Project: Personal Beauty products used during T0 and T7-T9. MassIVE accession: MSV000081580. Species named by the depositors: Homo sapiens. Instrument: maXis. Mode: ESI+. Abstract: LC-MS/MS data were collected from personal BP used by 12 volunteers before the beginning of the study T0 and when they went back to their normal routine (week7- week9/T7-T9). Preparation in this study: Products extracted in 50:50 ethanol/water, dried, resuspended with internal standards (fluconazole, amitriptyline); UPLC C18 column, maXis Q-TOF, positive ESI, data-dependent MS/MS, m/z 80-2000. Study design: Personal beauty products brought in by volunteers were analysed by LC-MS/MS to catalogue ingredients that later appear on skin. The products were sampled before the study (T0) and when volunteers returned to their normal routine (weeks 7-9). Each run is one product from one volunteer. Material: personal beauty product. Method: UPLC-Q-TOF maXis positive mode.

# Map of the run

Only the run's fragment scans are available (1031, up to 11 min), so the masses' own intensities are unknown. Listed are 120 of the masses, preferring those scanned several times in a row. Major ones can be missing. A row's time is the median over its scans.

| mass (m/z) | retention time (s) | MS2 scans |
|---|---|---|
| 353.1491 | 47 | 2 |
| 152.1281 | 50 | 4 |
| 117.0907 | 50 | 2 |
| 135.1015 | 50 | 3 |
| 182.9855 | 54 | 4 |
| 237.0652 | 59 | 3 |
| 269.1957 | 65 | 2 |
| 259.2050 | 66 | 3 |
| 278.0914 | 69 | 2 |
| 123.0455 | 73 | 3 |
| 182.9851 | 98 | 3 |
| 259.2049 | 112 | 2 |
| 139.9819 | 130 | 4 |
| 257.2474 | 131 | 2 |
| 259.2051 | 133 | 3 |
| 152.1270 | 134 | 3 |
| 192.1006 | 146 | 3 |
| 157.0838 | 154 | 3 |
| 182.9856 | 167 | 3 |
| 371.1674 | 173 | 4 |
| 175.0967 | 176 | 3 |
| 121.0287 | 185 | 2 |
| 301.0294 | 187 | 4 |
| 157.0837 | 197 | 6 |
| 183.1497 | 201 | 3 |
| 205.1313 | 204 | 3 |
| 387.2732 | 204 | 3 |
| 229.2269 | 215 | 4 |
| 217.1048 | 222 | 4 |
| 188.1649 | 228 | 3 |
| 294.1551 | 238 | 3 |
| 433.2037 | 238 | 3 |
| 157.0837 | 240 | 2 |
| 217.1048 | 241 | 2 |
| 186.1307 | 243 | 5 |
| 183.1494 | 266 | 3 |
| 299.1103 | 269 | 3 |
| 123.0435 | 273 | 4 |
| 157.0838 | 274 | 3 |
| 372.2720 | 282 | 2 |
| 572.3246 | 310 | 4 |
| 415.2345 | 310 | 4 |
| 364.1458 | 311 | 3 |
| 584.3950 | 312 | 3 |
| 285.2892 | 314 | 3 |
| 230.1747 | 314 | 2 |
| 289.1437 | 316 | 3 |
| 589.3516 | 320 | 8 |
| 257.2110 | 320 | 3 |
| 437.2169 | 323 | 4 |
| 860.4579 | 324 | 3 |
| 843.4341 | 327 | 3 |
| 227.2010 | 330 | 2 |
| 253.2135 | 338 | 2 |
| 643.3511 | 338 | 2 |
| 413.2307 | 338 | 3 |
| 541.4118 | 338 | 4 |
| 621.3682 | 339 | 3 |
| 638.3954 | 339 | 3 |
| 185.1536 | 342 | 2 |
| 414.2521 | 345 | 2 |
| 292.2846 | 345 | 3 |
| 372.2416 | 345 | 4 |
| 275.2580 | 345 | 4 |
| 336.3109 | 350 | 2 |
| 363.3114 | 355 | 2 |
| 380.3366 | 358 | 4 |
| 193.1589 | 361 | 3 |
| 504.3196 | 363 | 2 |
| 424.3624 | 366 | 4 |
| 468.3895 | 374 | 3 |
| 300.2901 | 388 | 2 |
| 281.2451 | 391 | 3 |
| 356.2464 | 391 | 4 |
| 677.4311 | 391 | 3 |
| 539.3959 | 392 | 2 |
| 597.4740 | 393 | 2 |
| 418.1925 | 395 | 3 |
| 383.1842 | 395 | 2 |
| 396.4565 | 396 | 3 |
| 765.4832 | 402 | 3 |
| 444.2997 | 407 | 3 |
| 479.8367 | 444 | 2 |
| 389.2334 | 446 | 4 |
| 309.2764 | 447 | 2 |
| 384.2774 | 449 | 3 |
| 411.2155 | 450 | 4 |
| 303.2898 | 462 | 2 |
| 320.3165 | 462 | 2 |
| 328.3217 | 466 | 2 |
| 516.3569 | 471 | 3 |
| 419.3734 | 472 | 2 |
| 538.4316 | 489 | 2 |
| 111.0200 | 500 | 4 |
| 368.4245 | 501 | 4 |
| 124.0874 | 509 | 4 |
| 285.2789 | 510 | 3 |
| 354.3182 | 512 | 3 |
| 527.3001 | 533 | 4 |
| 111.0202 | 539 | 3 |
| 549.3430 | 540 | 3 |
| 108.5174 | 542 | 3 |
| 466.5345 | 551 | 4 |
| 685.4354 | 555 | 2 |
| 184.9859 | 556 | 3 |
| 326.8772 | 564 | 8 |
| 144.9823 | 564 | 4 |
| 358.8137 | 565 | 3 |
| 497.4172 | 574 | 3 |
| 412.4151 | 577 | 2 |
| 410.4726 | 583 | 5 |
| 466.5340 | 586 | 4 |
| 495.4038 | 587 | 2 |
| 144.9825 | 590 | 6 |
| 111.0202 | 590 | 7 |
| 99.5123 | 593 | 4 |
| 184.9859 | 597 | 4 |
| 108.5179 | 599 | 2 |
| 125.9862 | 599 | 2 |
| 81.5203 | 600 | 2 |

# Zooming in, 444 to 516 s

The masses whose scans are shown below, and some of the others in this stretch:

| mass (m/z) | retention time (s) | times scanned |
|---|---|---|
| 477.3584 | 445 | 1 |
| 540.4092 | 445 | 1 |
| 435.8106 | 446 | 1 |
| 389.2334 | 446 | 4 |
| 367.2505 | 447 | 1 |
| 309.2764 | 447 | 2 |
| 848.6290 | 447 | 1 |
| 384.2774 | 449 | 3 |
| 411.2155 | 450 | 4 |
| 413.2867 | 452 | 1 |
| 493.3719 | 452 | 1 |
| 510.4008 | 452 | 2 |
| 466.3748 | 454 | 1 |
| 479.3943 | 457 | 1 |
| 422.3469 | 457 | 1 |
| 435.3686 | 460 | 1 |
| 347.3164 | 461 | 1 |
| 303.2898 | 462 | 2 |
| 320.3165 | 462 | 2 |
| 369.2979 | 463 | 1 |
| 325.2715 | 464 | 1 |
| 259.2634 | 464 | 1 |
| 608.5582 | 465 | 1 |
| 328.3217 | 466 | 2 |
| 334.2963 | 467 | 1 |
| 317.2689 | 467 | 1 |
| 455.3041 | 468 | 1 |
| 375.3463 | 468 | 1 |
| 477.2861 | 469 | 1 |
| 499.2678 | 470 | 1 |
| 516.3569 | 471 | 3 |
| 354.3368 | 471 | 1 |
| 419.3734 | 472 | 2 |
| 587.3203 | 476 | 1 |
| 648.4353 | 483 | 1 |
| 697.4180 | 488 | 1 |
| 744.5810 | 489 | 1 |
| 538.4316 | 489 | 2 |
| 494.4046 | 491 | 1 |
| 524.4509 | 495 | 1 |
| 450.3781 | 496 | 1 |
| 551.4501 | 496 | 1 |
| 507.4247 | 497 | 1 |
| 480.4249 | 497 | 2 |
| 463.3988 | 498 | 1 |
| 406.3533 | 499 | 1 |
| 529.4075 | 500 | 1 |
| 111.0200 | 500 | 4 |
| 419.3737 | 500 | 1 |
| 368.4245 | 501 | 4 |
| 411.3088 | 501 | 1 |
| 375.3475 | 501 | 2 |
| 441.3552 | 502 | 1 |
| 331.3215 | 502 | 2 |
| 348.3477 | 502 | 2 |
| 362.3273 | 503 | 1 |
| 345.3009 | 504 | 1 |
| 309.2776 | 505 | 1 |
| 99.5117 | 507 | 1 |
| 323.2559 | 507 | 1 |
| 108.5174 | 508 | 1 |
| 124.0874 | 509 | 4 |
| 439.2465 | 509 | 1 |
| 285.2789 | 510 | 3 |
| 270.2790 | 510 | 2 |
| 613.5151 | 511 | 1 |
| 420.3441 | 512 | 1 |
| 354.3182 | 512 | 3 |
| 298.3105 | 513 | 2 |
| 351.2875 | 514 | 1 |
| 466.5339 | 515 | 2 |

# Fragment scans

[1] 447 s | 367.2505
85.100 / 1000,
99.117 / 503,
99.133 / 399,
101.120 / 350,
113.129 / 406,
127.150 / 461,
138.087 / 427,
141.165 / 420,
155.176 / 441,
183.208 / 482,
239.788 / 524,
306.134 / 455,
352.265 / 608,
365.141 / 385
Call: By mass alone: 141.165 C10H21+, 99.117 C7H15+, 85.100 C6H13+. Formula: undetermined. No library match.

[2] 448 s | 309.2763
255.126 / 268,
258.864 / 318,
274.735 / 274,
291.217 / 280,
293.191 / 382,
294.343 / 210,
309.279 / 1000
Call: Ion formula probably C20H37O2+. A better scan would help confirm this.

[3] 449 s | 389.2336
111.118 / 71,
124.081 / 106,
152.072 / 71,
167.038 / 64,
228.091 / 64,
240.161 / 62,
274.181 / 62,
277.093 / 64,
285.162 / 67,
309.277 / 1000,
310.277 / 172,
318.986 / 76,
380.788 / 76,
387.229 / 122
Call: Mass differences fit SO3 to 309.277. By mass alone: 111.118 C8H15+. Formula: undetermined. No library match.

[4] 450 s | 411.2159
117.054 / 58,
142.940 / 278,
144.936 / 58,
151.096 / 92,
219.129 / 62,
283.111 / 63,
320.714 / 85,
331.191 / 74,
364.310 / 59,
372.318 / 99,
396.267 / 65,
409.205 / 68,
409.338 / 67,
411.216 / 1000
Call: By mass alone: 117.054 C5H9O3+. Formula: undetermined. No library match.

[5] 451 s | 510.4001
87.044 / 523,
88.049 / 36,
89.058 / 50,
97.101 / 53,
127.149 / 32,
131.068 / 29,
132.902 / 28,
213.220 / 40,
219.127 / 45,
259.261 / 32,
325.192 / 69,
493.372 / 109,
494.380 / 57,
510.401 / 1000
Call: Ion formula probably C26H56NO8+.
Assigned peaks:
  510.401 C26H56NO8+ (precursor)
  493.372 C26H53O8+
  259.261 C16H35O2+
  213.220 C14H29O+
  127.149 C9H19+
  97.101 C7H13+
  89.058 C4H9O2+
  87.044 C4H7O2+

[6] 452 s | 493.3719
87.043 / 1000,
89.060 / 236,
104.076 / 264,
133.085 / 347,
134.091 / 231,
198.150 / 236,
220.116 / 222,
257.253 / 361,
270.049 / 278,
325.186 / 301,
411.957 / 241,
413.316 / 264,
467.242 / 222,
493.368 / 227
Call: By mass alone: 89.060 C4H9O2+, 87.043 C4H7O2+. Often a marker: 89.060 (polyethylene glycol unit); isomers are possible. Formula: undetermined. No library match.

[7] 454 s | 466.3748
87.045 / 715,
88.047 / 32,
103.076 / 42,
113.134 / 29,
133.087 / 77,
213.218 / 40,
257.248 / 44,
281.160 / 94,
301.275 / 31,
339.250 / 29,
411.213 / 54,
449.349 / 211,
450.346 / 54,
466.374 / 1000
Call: Ion formula probably C24H52NO7+. The call may need more than this one scan.
Assigned peaks:
  466.374 C24H52NO7+ (precursor)
  449.349 C24H49O7+
  301.275 C18H37O3+
  281.160 C12H25O7+
  257.248 C16H33O2+
  103.076 C5H11O2+
  87.045 C4H7O2+

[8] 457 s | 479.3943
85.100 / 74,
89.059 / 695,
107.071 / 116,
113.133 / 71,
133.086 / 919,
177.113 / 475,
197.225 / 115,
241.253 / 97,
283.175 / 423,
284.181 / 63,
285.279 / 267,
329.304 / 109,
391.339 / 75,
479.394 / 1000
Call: [M+H]+ of C26H54O7; a weak lead is 3,6,9,12,15,18-Hexaoxadotriacontan-1-ol, CCCCCCCCCCCCCCOCCOCCOCCOCCOCCOCCO or something close to it. Class: Organooxygen compounds.
Assigned peaks:
  479.394 C26H55O7+ (precursor)
  391.339 C22H47O5+
  329.304 C20H41O3+
  285.279 C18H37O2+
  283.175 C12H27O7+
  241.253 C16H33O+
  197.225 C14H29+
  113.133 C8H17+
  107.071 C4H11O3+
  85.100 C6H13+
Structure candidates for C26H54O7 [M+H]+, most likely first:
  3,6,9,12,15,18-Hexaoxadotriacontan-1-ol, CCCCCCCCCCCCCCOCCOCCOCCOCCOCCOCCO, p=0.29
  something else, p=0.71

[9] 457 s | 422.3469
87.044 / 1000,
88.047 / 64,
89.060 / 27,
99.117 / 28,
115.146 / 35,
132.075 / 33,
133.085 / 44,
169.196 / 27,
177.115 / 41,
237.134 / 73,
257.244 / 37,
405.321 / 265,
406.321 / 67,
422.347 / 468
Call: Mass differences fit NH3 to 405.321. Candidate ion formulas, none certain: C22H48NO6+ 0.60. Top candidate: [M+NH4]+ of C22H44O6. Under C22H48NO6+: assigned product ions: 405.321 C22H45O6+, 237.134 C10H21O6+, 87.044 C4H7O2+. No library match.

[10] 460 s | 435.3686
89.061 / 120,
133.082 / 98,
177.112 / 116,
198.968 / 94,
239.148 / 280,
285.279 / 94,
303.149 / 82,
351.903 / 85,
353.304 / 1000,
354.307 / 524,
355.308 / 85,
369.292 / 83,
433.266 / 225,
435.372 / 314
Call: Ion C24H51O6+, likely [M+H]+ of C24H50O6; structure open. Class: Organooxygen compounds. A better scan would help confirm this.
Assigned peaks:
  435.372 C24H51O6+ (precursor)
  353.304 C22H41O3+
  285.279 C18H37O2+
  239.148 C10H23O6+
Structure candidates for C24H50O6 [M+H]+, most likely first:
  CCCCCCCCCCCCCCOCCOCCOCCOCCOCCO, p=0.42
  something else, p=0.58

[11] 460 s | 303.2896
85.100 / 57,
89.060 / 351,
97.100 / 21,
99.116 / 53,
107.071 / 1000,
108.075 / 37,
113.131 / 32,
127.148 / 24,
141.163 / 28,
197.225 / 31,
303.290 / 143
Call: [M+H]+ of C18H38O3; a weak lead is 2-(2-tetradecoxyethoxy)ethanol, CCCCCCCCCCCCCCOCCOCCO or something close to it.
Assigned peaks:
  303.290 C18H39O3+ (precursor)
  107.071 C4H11O3+
  99.116 C7H15+
  85.100 C6H13+

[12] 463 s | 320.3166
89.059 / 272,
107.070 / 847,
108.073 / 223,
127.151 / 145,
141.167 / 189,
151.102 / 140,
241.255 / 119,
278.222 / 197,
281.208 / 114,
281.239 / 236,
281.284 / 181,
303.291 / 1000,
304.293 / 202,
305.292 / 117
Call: Elutes with scan 11, and together they fit one molecule, C18H38O3, as [M+H]+ there and [M+NH4]+ here. That would make the ion C18H42NO3+.

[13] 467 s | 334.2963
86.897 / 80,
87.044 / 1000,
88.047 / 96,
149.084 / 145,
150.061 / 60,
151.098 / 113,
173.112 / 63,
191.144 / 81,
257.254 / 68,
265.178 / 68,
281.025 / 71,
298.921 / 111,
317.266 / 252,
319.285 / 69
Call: Candidate ion formulas, none certain: C18H40NO4+ 0.61. Top candidate: [M+NH4]+ of C18H36O4. Under C18H40NO4+: assigned ions: 317.266 C18H37O4+, 87.044 C4H7O2+. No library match.

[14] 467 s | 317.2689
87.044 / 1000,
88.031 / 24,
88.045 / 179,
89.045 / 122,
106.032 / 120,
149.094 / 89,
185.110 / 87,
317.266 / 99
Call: By mass alone: 87.044 C4H7O2+. Candidate ion formulas, none certain: C18H37O4+ 0.13. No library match.

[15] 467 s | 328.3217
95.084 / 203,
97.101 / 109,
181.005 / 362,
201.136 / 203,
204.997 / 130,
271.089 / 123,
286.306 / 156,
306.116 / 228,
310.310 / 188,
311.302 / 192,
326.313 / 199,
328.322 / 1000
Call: Ion formula probably C20H42NO2+.

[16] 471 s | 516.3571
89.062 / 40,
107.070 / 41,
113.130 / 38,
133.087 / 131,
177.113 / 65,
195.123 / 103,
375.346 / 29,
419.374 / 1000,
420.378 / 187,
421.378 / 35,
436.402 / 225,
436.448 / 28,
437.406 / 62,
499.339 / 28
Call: [M+NH4]+ of C24H50O8S; a weak lead is CCCCCCCCCCCCCCCCOCCOCCOCCOCCOS(=O)(=O)O or something close to it. Class: Organic sulfuric acids and derivatives.
Assigned peaks:
  419.374 C24H51O5+
  195.123 C8H19O5+
  177.113 C8H17O4+
  133.087 C6H13O3+
  107.070 C4H11O3+

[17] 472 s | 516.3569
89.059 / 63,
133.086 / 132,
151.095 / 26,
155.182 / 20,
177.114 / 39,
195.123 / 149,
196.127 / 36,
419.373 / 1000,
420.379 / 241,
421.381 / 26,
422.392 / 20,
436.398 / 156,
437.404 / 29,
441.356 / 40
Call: [M+NH4]+ of C24H50O8S; a weak lead is CCCCCCCCCCCCCCCCOCCOCCOCCOCCOS(=O)(=O)O or something close to it. Class: Organic sulfuric acids and derivatives.
Assigned peaks:
  419.373 C24H51O5+
  195.123 C8H19O5+
  133.086 C6H13O3+
  89.059 C4H9O2+

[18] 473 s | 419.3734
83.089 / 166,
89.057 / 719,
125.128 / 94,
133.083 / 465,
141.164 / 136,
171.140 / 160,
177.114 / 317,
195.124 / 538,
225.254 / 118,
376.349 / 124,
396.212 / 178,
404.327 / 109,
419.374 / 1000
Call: Ion formula probably C24H51O5+. A better scan would help confirm this. Much of the strong signal is not assigned to this ion.

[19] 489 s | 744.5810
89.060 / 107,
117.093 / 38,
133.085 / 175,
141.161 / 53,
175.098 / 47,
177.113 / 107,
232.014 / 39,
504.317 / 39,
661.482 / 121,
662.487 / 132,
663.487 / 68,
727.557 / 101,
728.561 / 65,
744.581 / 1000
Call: Ion formula probably C38H82NO12+.

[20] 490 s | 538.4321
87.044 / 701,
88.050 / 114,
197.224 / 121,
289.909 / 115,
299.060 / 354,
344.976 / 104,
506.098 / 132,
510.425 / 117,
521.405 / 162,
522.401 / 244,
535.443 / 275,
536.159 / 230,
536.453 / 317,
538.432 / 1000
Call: Mass differences fit NH3 to 521.405. By mass alone: 87.044 C4H7O2+. Formula: undetermined. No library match.

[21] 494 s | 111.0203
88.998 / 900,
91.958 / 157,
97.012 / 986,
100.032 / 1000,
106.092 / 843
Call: Ion formula probably C2H8O3P+. A better scan would help confirm this. Much of the strong signal is not assigned to this ion.

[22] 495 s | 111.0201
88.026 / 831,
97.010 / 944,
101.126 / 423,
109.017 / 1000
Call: Ion formula probably C2H8O3P+. A better scan would help confirm this. Much of the strong signal is not assigned to this ion.

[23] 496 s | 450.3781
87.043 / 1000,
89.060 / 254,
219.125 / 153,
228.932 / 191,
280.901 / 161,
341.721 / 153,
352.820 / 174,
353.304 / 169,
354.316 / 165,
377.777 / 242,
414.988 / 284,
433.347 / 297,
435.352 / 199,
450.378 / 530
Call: Ion formula probably C24H52NO6+. A better scan would help confirm this.

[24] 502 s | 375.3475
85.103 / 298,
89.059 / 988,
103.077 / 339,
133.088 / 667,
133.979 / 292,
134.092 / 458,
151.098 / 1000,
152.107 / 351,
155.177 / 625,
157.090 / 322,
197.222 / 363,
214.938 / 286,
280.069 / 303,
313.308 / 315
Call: By mass alone: 103.077 C5H11O2+, 89.059 C4H9O2+. Often a marker: 89.059 (polyethylene glycol unit); isomers are possible. Formula: undetermined. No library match.

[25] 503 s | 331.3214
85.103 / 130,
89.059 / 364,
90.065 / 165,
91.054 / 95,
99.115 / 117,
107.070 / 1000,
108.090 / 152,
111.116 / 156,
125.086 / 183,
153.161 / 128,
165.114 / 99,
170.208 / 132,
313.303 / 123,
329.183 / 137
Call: Ion C20H43O3+, likely [M+H]+ of C20H42O3; structure open. A better scan would help confirm this.
Assigned peaks:
  111.116 C8H15+
  107.070 C4H11O3+
  99.115 C7H15+
Structure candidates for C20H42O3 [M+H]+, most likely first:
  2-(2-hexadecoxyethoxy)ethanol, CCCCCCCCCCCCCCCCOCCOCCO, p=0.19
  something else, p=0.81

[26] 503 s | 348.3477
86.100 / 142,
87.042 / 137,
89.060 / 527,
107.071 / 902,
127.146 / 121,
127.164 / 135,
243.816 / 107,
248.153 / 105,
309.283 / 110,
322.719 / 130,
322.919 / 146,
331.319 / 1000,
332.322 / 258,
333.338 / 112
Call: Comes out with scan 25, and together they fit one molecule, C20H42O3, as [M+H]+ there and [M+NH4]+ here. So this ion is probably C20H46NO3+.
Assigned peaks:
  331.319 C20H43O3+
  107.071 C4H11O3+

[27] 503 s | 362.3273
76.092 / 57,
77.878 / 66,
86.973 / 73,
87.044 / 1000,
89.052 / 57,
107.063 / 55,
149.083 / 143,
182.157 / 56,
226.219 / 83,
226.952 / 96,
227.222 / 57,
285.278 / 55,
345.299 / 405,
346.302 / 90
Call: Ion formula probably C20H44NO4+. A better scan would help confirm this.
Assigned peaks:
  345.299 C20H41O4+
  285.278 C18H37O2+
  87.044 C4H7O2+

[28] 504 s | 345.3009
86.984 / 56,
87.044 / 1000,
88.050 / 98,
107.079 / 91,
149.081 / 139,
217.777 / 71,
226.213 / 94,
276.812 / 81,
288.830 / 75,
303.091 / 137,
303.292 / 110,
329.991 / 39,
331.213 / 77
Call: Ion formula probably C20H41O4+. A better scan would help confirm this.
Assigned peaks:
  149.081 C6H13O4+
  87.044 C4H7O2+

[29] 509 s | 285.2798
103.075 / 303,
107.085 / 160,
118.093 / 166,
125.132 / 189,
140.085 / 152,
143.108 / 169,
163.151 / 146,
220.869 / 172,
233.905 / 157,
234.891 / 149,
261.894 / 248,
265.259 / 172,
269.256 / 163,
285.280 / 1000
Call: Ion formula probably C18H37O2+. Much of the strong signal is not assigned to this ion.

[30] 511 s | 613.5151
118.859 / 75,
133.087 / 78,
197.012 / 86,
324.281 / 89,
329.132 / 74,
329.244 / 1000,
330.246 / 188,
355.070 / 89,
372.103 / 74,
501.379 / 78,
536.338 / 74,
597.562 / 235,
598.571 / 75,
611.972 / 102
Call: Candidate ion formulas, none certain: C35H69N2O6+ 0.19. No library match.

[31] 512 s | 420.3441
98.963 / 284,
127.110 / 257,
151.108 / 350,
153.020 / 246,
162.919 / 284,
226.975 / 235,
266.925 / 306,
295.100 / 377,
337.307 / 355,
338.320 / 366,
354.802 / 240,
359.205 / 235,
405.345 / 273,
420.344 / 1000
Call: Ion formula probably C24H47NNaO3+. This ion alone may not settle the call. Much of the strong signal is not assigned to this ion.

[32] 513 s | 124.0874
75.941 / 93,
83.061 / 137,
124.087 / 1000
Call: Ion formula probably C6H10N3+. A better scan would help confirm this.
Assigned peaks:
  124.087 C6H10N3+ (precursor)
  83.061 C4H7N2+

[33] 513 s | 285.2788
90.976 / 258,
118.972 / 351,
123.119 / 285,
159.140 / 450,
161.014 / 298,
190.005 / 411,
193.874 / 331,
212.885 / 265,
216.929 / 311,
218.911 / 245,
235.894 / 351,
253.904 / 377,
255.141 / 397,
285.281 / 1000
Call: Ion formula C18H37O2+; adduct and structure open. A better scan would help confirm this. Much of the strong signal is not assigned to this ion.

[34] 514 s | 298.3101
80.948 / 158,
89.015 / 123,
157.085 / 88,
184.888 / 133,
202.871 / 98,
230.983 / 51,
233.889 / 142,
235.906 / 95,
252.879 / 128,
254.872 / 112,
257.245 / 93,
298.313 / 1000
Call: Ion formula probably C19H40NO+.

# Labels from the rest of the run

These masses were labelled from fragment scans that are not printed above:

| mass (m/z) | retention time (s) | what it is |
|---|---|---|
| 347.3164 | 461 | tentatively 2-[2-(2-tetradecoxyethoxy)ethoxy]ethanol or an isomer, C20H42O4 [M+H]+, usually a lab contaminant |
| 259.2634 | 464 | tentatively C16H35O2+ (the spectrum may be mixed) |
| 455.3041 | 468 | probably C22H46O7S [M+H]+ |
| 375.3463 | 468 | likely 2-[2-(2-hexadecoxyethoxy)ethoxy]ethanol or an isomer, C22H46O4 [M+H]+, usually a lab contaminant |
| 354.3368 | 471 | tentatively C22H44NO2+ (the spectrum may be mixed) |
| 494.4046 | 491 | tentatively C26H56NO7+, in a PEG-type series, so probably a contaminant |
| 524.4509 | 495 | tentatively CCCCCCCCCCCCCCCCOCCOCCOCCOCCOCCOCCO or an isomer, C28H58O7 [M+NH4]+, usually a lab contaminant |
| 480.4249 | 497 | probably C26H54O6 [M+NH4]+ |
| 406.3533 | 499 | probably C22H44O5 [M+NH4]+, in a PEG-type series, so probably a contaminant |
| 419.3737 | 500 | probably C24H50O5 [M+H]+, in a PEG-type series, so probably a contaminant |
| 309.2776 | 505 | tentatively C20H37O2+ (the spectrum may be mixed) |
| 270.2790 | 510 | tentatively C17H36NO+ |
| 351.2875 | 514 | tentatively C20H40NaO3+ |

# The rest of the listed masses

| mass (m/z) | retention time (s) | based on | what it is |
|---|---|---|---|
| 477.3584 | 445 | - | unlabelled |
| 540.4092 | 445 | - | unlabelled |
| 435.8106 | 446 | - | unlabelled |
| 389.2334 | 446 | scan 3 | unlabelled |
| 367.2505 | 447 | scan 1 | unlabelled |
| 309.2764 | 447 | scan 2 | tentatively C20H37O2+ |
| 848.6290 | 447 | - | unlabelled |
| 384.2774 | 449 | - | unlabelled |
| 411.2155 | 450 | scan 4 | unlabelled |
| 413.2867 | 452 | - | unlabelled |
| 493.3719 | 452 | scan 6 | unlabelled |
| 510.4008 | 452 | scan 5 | tentatively C26H56NO8+ |
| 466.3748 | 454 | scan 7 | tentatively C24H52NO7+ |
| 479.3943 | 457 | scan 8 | tentatively 3,6,9,12,15,18-Hexaoxadotriacontan-1-ol or an isomer, C26H54O7 [M+H]+, usually a lab contaminant |
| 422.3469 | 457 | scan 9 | unlabelled |
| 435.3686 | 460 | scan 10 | probably C24H50O6 [M+H]+ |
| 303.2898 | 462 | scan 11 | tentatively 2-(2-tetradecoxyethoxy)ethanol or an isomer, C18H38O3 [M+H]+, usually a lab contaminant |
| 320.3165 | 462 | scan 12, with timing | probably [M+NH4]+ of the molecule that gives 303.2898 (tentatively 2-(2-tetradecoxyethoxy)ethanol or an isomer), usually a lab contaminant |
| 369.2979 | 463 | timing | probably [M+Na]+ of the molecule that gives 347.3164 (tentatively 2-[2-(2-tetradecoxyethoxy)ethoxy]ethanol or an isomer), usually a lab contaminant |
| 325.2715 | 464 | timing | probably [M+Na]+ of the molecule that gives 303.2898 (tentatively 2-(2-tetradecoxyethoxy)ethanol or an isomer), usually a lab contaminant |
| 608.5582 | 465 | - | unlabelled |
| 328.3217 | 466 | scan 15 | tentatively C20H42NO2+ |
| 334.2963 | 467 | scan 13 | unlabelled |
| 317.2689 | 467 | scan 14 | unlabelled |
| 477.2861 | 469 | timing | probably [M+Na]+ of the molecule that gives 455.3041 (C22H46O7S) |
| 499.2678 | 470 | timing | probably [M+2Na-H]+ of the molecule that gives 455.3041 (C22H46O7S) |
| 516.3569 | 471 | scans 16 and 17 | tentatively CCCCCCCCCCCCCCCCOCCOCCOCCOCCOS(=O)(=O)O or an isomer, C24H50O8S [M+NH4]+, usually a lab contaminant |
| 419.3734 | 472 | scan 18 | tentatively C24H51O5+ (the spectrum may be mixed) |
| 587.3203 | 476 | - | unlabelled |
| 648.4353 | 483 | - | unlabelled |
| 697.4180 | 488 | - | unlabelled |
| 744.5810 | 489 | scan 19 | tentatively C38H82NO12+ |
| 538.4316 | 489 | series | probably an ethoxylated polymer, one of a series with steps of C2H4O |
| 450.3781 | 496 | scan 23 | tentatively C24H52NO6+, in a PEG-type series, so probably a contaminant |
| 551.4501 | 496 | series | probably an ethoxylated polymer, one of a series with steps of C2H4O |
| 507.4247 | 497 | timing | probably [M+H]+ of the molecule that gives 524.4509 (tentatively CCCCCCCCCCCCCCCCOCCOCCOCCOCCOCCOCCO or an isomer), usually a lab contaminant |
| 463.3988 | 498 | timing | probably [M+H]+ of the molecule that gives 480.4249 (C26H54O6) |
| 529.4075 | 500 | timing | probably [M+Na]+ of the molecule that gives 524.4509 (tentatively CCCCCCCCCCCCCCCCOCCOCCOCCOCCOCCOCCO or an isomer), usually a lab contaminant |
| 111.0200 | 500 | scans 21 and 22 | tentatively C2H8O3P+ (the spectrum may be mixed) |
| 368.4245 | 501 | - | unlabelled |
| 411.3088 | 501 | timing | probably [M+Na]+ of the molecule that gives 406.3533 (C22H44O5), in a PEG-type series, so probably a contaminant |
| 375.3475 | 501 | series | probably an ethoxylated polymer, one of a series with steps of C2H4O |
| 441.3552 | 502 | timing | probably [M+Na]+ of the molecule that gives 419.3737 (C24H50O5), in a PEG-type series, so probably a contaminant |
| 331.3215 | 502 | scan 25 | probably C20H42O3 [M+H]+, in a PEG-type series, so probably a contaminant |
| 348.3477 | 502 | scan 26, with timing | probably [M+NH4]+ of the molecule that gives 331.3215 (C20H42O3), in a PEG-type series, so probably a contaminant |
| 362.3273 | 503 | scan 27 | tentatively C20H44NO4+, in a PEG-type series, so probably a contaminant |
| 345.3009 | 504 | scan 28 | tentatively C20H41O4+ |
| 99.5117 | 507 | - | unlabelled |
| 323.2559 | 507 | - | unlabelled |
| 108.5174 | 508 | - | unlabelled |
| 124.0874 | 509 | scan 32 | tentatively C6H10N3+ |
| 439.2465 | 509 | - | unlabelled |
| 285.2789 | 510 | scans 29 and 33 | tentatively C18H37O2+ (the spectrum may be mixed) |
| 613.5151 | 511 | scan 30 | unlabelled |
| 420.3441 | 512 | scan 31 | tentatively C24H47NNaO3+ (the spectrum may be mixed) |
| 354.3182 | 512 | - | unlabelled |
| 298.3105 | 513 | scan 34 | tentatively C19H40NO+ |
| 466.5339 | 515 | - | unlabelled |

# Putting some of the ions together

- At 461 s, 2 masses probably come from one molecule, tentatively 2-[2-(2-tetradecoxyethoxy)ethoxy]ethanol or an isomer (C20H42O4), usually a lab contaminant: 347.3164 [M+H]+ and 369.2979 [M+Na]+.
- At 462 s, 3 masses probably come from one molecule, tentatively 2-(2-tetradecoxyethoxy)ethanol or an isomer (C18H38O3), usually a lab contaminant: 303.2898 [M+H]+, 325.2715 [M+Na]+ and 320.3165 [M+NH4]+.
- At 468 s, 3 masses probably come from one molecule, C22H46O7S: 455.3041 [M+H]+, 477.2861 [M+Na]+ and 499.2678 [M+2Na-H]+.
- At 495 s, 3 masses probably come from one molecule, tentatively CCCCCCCCCCCCCCCCOCCOCCOCCOCCOCCOCCO or an isomer (C28H58O7), usually a lab contaminant: 524.4509 [M+NH4]+, 507.4247 [M+H]+ and 529.4075 [M+Na]+.
- At 497 s, 2 masses probably come from one molecule, C26H54O6: 480.4249 [M+NH4]+ and 463.3988 [M+H]+.
- At 499 s, 2 masses probably come from one molecule, C22H44O5, in a PEG-type series, so probably a contaminant: 406.3533 [M+NH4]+ and 411.3088 [M+Na]+.
- At 500 s, 2 masses probably come from one molecule, C24H50O5, in a PEG-type series, so probably a contaminant: 419.3737 [M+H]+ and 441.3552 [M+Na]+.
- At 502 s, 2 masses probably come from one molecule, C20H42O3, in a PEG-type series, so probably a contaminant: 331.3215 [M+H]+ and 348.3477 [M+NH4]+.